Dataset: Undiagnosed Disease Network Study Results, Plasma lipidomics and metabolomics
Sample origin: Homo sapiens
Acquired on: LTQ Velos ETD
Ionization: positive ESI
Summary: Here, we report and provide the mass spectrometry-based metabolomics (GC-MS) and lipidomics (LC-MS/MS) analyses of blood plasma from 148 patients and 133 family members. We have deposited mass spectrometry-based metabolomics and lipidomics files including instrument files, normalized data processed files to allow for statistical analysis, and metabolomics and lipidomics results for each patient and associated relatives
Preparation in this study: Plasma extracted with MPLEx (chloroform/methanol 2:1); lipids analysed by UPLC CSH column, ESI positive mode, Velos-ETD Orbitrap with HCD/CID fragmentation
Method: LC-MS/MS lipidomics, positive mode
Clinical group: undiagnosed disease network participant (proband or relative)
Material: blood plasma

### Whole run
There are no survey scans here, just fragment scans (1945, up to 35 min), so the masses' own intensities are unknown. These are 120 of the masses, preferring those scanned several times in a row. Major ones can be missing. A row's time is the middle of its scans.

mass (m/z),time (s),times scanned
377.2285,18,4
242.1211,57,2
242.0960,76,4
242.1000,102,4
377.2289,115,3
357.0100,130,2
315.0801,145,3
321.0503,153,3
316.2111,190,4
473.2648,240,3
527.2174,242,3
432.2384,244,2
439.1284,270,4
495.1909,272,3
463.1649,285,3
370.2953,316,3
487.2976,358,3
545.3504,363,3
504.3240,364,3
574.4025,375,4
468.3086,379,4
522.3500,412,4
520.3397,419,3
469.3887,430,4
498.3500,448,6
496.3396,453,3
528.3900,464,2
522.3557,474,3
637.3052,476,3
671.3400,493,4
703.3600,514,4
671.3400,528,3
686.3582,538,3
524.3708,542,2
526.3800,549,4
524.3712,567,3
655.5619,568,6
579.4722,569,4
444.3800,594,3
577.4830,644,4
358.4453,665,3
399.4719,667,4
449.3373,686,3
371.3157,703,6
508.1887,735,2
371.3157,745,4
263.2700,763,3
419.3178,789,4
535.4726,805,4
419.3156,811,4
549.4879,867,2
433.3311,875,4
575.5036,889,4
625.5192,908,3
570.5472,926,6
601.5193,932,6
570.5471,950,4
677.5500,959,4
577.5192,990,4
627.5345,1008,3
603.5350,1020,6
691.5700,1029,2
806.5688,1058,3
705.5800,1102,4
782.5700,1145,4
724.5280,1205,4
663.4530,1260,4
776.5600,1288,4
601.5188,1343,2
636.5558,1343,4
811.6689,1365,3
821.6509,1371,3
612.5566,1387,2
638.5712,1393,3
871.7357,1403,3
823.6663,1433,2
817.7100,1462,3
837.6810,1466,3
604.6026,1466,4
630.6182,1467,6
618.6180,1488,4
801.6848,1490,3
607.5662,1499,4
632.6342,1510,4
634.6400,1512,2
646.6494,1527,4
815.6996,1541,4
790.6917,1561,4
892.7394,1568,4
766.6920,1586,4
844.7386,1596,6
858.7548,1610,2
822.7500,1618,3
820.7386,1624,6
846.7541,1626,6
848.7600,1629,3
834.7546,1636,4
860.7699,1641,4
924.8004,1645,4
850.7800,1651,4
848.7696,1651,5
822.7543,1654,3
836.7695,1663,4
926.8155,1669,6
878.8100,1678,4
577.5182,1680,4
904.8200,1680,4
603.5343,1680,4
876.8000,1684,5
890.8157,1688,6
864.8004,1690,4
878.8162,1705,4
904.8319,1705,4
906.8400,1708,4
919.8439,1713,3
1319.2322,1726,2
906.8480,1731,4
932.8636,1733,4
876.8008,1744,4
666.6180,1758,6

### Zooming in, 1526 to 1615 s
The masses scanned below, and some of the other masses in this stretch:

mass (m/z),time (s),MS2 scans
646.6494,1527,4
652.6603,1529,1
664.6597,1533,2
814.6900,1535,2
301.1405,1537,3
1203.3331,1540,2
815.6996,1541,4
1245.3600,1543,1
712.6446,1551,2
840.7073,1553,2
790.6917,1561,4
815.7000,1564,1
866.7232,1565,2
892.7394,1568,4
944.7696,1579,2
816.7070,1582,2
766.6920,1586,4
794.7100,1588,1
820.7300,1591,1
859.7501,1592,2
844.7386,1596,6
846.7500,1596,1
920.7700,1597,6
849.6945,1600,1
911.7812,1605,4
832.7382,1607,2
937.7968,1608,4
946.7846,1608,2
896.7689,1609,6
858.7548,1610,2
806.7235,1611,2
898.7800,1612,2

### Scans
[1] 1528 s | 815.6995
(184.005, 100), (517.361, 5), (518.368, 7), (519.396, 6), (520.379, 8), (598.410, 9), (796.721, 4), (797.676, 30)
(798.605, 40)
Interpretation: Best ion formula, uncertain: C47H96N2O6P+.

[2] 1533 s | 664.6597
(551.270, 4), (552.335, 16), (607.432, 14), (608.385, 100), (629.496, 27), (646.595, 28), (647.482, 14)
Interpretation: Best ion formula, uncertain: C43H86NO3+. This scan alone may not settle the call. Much of the strong signal is not assigned to this ion.

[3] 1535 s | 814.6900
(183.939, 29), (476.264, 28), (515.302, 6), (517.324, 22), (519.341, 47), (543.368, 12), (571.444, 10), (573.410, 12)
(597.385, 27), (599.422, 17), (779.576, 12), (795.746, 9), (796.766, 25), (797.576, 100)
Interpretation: Best ion formula, uncertain: C51H92NO6+. This scan alone may not settle the call. Much of the strong signal is not assigned to this ion.

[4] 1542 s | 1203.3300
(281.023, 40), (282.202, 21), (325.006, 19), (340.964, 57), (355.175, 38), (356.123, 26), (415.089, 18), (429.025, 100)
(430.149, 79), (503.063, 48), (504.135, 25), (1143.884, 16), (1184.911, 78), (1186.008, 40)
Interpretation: Reads as siloxane background ion. This scan alone may not settle the call. Estimated probability 0.90.

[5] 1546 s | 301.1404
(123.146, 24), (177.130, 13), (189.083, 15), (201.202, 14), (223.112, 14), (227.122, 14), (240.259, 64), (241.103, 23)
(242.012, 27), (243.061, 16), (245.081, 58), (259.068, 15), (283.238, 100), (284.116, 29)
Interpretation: Best ion formula, uncertain: C16H22NaO4+. This scan alone may not settle the call. Much of the strong signal is not assigned to this ion.

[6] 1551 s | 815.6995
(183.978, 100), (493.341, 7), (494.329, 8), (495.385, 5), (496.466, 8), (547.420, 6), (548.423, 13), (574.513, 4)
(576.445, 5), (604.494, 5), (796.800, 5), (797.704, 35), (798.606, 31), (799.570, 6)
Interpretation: Best ion formula, uncertain: C47H96N2O6P+.

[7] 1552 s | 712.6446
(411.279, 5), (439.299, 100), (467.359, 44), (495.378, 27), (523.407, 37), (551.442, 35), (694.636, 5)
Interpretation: Best ion formula, uncertain: C43H86NO6+. Much of the strong signal is not assigned to this ion.

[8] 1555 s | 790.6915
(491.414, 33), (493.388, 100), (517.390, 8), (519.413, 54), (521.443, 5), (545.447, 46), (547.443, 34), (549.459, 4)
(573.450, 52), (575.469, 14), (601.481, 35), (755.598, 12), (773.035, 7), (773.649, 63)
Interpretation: Ion formula C49H92NO6+; adduct and structure open. This scan alone may not settle the call.

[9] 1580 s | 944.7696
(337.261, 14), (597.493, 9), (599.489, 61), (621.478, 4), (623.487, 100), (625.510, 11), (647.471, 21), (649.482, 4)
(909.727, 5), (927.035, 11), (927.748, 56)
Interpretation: Ion formula C61H102NO6+; adduct and structure open.

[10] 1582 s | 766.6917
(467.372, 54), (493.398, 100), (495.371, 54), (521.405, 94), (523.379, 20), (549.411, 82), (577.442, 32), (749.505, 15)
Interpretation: Ion formula C47H92NO6+; adduct and structure open. This scan alone may not settle the call. Much of the strong signal is not assigned to this ion.

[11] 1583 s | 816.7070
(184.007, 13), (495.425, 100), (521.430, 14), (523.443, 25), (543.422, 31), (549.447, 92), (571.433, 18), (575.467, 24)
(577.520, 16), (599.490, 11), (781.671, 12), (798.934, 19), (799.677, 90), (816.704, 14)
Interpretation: Best ion formula, uncertain: C51H94NO6+.

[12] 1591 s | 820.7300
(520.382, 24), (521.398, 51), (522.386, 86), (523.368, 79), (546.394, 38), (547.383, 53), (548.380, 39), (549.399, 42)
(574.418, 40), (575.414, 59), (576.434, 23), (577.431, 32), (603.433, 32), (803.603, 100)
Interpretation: Best ion formula, uncertain: C51H96NO6+. What was isolated is the M+2 isotope of that ion.

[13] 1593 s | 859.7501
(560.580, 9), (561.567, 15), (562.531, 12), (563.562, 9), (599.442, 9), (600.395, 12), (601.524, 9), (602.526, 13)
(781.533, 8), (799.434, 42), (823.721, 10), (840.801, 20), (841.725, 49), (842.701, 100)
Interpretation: Best ion formula, uncertain: C53H99N2O6+. Another ion of the same compound would help confirm this.

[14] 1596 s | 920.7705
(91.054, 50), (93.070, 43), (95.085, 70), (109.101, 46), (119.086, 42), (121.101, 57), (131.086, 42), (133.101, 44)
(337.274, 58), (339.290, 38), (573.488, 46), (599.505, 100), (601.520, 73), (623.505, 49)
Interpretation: [M+NH4]+ of TG 56:8, C59H98O6 (rule-based lipid annotation).
Peak assignments: 623.505: C41H67O4+ | 601.520: C39H69O4+ | 599.505: C39H67O4+ | 573.488: C37H65O4+ | 339.290: C21H39O3+ | 337.274: C21H37O3+ | 133.101: C10H13+ | 131.086: C10H11+ | 121.101: C9H13+ | 119.086: C9H11+ | 109.101: C8H13+ | 95.085: C7H11+ | 93.070: C7H9+ | 91.054: C7H7+

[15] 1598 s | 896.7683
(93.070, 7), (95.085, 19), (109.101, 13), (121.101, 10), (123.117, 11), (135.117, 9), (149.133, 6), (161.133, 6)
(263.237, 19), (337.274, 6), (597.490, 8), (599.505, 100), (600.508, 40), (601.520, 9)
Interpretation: triacylglycerol; TG 54:6; C57H98O6; [M+NH4]+.
Peak assignments: 601.520: C39H69O4+ | 599.505: C39H67O4+ | 597.490: C39H65O4+ | 337.274: C21H37O3+ | 263.237: C18H31O+ | 161.133: C12H17+ | 149.133: C11H17+ | 135.117: C10H15+ | 123.117: C9H15+ | 121.101: C9H13+ | 109.101: C8H13+ | 95.085: C7H11+ | 93.070: C7H9+

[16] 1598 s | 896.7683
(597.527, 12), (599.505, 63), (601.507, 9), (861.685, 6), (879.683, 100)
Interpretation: Level 3: TG 54:6 | C57H98O6 | [M+NH4]+.
Peak assignments: 599.505: C39H67O4+ | 597.527: C40H69O3+

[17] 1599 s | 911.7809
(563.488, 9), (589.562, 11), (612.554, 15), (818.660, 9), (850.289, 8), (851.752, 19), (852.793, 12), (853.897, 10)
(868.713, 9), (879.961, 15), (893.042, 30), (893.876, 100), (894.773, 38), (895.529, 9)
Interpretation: Best ion formula, uncertain: C57H103N2O6+. Another ion of the same compound would help confirm this.

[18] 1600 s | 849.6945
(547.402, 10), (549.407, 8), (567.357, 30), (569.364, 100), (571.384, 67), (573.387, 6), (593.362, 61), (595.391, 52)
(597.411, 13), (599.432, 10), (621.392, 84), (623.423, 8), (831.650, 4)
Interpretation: Ion formula C53H94NaO6+; adduct and structure open. This scan alone may not settle the call. Much of the strong signal is not assigned to this ion.

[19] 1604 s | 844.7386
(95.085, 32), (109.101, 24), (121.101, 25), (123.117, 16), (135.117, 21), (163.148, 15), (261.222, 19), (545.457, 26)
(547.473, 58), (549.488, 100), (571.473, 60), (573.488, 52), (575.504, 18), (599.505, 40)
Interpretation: triacylglycerol; TG 50:4; C53H94O6; [M+NH4]+. Only the total of carbons and double bonds is known.
Peak assignments: 599.505: C39H67O4+ | 575.504: C37H67O4+ | 573.488: C37H65O4+ | 571.473: C37H63O4+ | 549.488: C35H65O4+ | 547.473: C35H63O4+ | 545.457: C35H61O4+ | 261.222: C18H29O+ | 163.148: C12H19+ | 135.117: C10H15+ | 123.117: C9H15+ | 121.101: C9H13+ | 109.101: C8H13+ | 95.085: C7H11+

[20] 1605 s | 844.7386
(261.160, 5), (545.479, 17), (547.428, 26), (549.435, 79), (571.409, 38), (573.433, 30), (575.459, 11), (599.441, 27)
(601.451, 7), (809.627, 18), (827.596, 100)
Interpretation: Best ion formula, uncertain: C53H98NO6+. This scan alone may not settle the call. Much of the strong signal is not assigned to this ion.

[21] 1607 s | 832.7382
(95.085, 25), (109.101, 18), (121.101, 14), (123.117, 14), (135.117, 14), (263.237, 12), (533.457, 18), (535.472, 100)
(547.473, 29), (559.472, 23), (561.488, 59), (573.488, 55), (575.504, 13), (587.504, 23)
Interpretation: [M+NH4]+ of TG 49:3, C52H94O6 (rule-based lipid annotation).
Peak assignments: 587.504: C38H67O4+ | 575.504: C37H67O4+ | 573.488: C37H65O4+ | 561.488: C36H65O4+ | 559.472: C36H63O4+ | 547.473: C35H63O4+ | 535.472: C34H63O4+ | 533.457: C34H61O4+ | 263.237: C18H31O+ | 135.117: C10H15+ | 123.117: C9H15+ | 121.101: C9H13+ | 109.101: C8H13+ | 95.085: C7H11+

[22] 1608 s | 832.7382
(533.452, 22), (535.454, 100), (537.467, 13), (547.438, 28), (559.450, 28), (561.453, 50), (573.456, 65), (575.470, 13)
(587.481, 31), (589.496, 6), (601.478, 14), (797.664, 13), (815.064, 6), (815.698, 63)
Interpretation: Best ion formula, uncertain: C52H98NO6+.

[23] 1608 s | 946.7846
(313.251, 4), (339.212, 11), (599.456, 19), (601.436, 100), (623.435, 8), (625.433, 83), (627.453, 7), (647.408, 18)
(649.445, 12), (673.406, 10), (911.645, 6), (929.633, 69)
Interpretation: Best ion formula, uncertain: C61H104NO6+. Estimated probability 0.80. Likely class: Glycerolipids.
Peak assignments: 649.445: C41H61O6+ | 625.433: C38H59NO6+• | 601.436: C36H59NO6+• | 599.456: C37H61NO5+• | 339.212: C26H27+

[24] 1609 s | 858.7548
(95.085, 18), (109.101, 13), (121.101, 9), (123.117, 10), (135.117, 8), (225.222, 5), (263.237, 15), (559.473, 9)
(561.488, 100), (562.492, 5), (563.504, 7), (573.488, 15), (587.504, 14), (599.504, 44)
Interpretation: Lipid: TG 51:4 (C54H96O6, [M+NH4]+).
Peak assignments: 599.504: C39H67O4+ | 587.504: C38H67O4+ | 573.488: C37H65O4+ | 563.504: C36H67O4+ | 561.488: C36H65O4+ | 559.473: C36H63O4+ | 263.237: C18H31O+ | 225.222: C15H29O+ | 135.117: C10H15+ | 123.117: C9H15+ | 121.101: C9H13+ | 109.101: C8H13+ | 95.085: C7H11+

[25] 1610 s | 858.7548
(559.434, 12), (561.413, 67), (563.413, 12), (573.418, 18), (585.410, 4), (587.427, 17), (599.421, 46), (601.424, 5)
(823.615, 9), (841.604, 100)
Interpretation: Ion formula C54H100NO6+; adduct and structure open. This scan alone may not settle the call. Much of the strong signal is not assigned to this ion.

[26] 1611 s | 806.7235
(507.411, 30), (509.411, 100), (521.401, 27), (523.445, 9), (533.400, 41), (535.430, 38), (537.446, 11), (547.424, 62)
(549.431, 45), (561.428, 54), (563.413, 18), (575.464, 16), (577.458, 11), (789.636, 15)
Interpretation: Best ion formula, uncertain: C50H96NO6+. This scan alone may not settle the call. Much of the strong signal is not assigned to this ion.

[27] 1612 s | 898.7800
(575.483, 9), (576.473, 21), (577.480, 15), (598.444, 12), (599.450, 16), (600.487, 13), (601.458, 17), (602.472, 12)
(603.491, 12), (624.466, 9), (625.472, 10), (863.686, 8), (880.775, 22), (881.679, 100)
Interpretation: Best ion formula, uncertain: C57H102NO6+. What was isolated is the M+2 isotope of that ion.

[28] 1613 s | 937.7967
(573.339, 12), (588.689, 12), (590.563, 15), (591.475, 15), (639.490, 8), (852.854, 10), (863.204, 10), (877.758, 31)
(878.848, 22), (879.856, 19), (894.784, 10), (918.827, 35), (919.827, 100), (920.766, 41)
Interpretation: Best ion formula, uncertain: C59H105N2O6+. Another ion of the same compound would help confirm this.

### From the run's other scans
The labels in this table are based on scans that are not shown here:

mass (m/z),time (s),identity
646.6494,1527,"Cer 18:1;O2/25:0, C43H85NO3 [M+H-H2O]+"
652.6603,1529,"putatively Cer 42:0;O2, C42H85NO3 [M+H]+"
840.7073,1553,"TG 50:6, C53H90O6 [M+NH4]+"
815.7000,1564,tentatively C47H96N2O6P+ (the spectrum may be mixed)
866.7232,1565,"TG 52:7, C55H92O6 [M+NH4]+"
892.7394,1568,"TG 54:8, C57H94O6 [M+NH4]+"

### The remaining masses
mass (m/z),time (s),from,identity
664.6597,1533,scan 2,tentatively C43H86NO3+ (the spectrum may be mixed)
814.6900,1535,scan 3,tentatively C51H92NO6+ (the spectrum may be mixed)
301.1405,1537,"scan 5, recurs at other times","tentatively C16H22NaO4+ (the spectrum may be mixed) (perhaps background, or a peak's tail)"
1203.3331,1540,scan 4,probably a siloxane background ion
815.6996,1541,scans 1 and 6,tentatively C47H96N2O6P+
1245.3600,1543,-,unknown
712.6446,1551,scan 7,tentatively C43H86NO6+ (the spectrum may be mixed)
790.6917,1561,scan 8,probably C49H92NO6+
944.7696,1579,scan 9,probably C61H102NO6+
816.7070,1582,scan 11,tentatively C51H94NO6+
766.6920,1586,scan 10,probably C47H92NO6+ (the spectrum may be mixed)
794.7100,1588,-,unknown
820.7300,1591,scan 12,perhaps an isotope peak of C51H96NO6+
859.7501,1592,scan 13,tentatively C53H99N2O6+
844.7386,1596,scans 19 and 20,"TG 50:4, C53H94O6 [M+NH4]+"
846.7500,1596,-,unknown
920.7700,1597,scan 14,"TG 56:8, C59H98O6 [M+NH4]+"
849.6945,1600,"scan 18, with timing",probably [M+Na]+ of the molecule that gives 844.7386 (TG 50:4)
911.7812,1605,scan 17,tentatively C57H103N2O6+
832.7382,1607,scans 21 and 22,"TG 49:3, C52H94O6 [M+NH4]+"
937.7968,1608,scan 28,tentatively C59H105N2O6+
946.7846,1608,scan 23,tentatively C61H104NO6+
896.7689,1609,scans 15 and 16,"TG 54:6, C57H98O6 [M+NH4]+"
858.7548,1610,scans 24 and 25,"TG 51:4, C54H96O6 [M+NH4]+"
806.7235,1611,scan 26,tentatively C50H96NO6+ (the spectrum may be mixed)
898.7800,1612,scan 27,perhaps an isotope peak of C57H102NO6+

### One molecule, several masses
- At 1596 s, 2 masses probably come from one molecule, TG 50:4 (C53H94O6): 844.7386 [M+NH4]+ and 849.6945 [M+Na]+.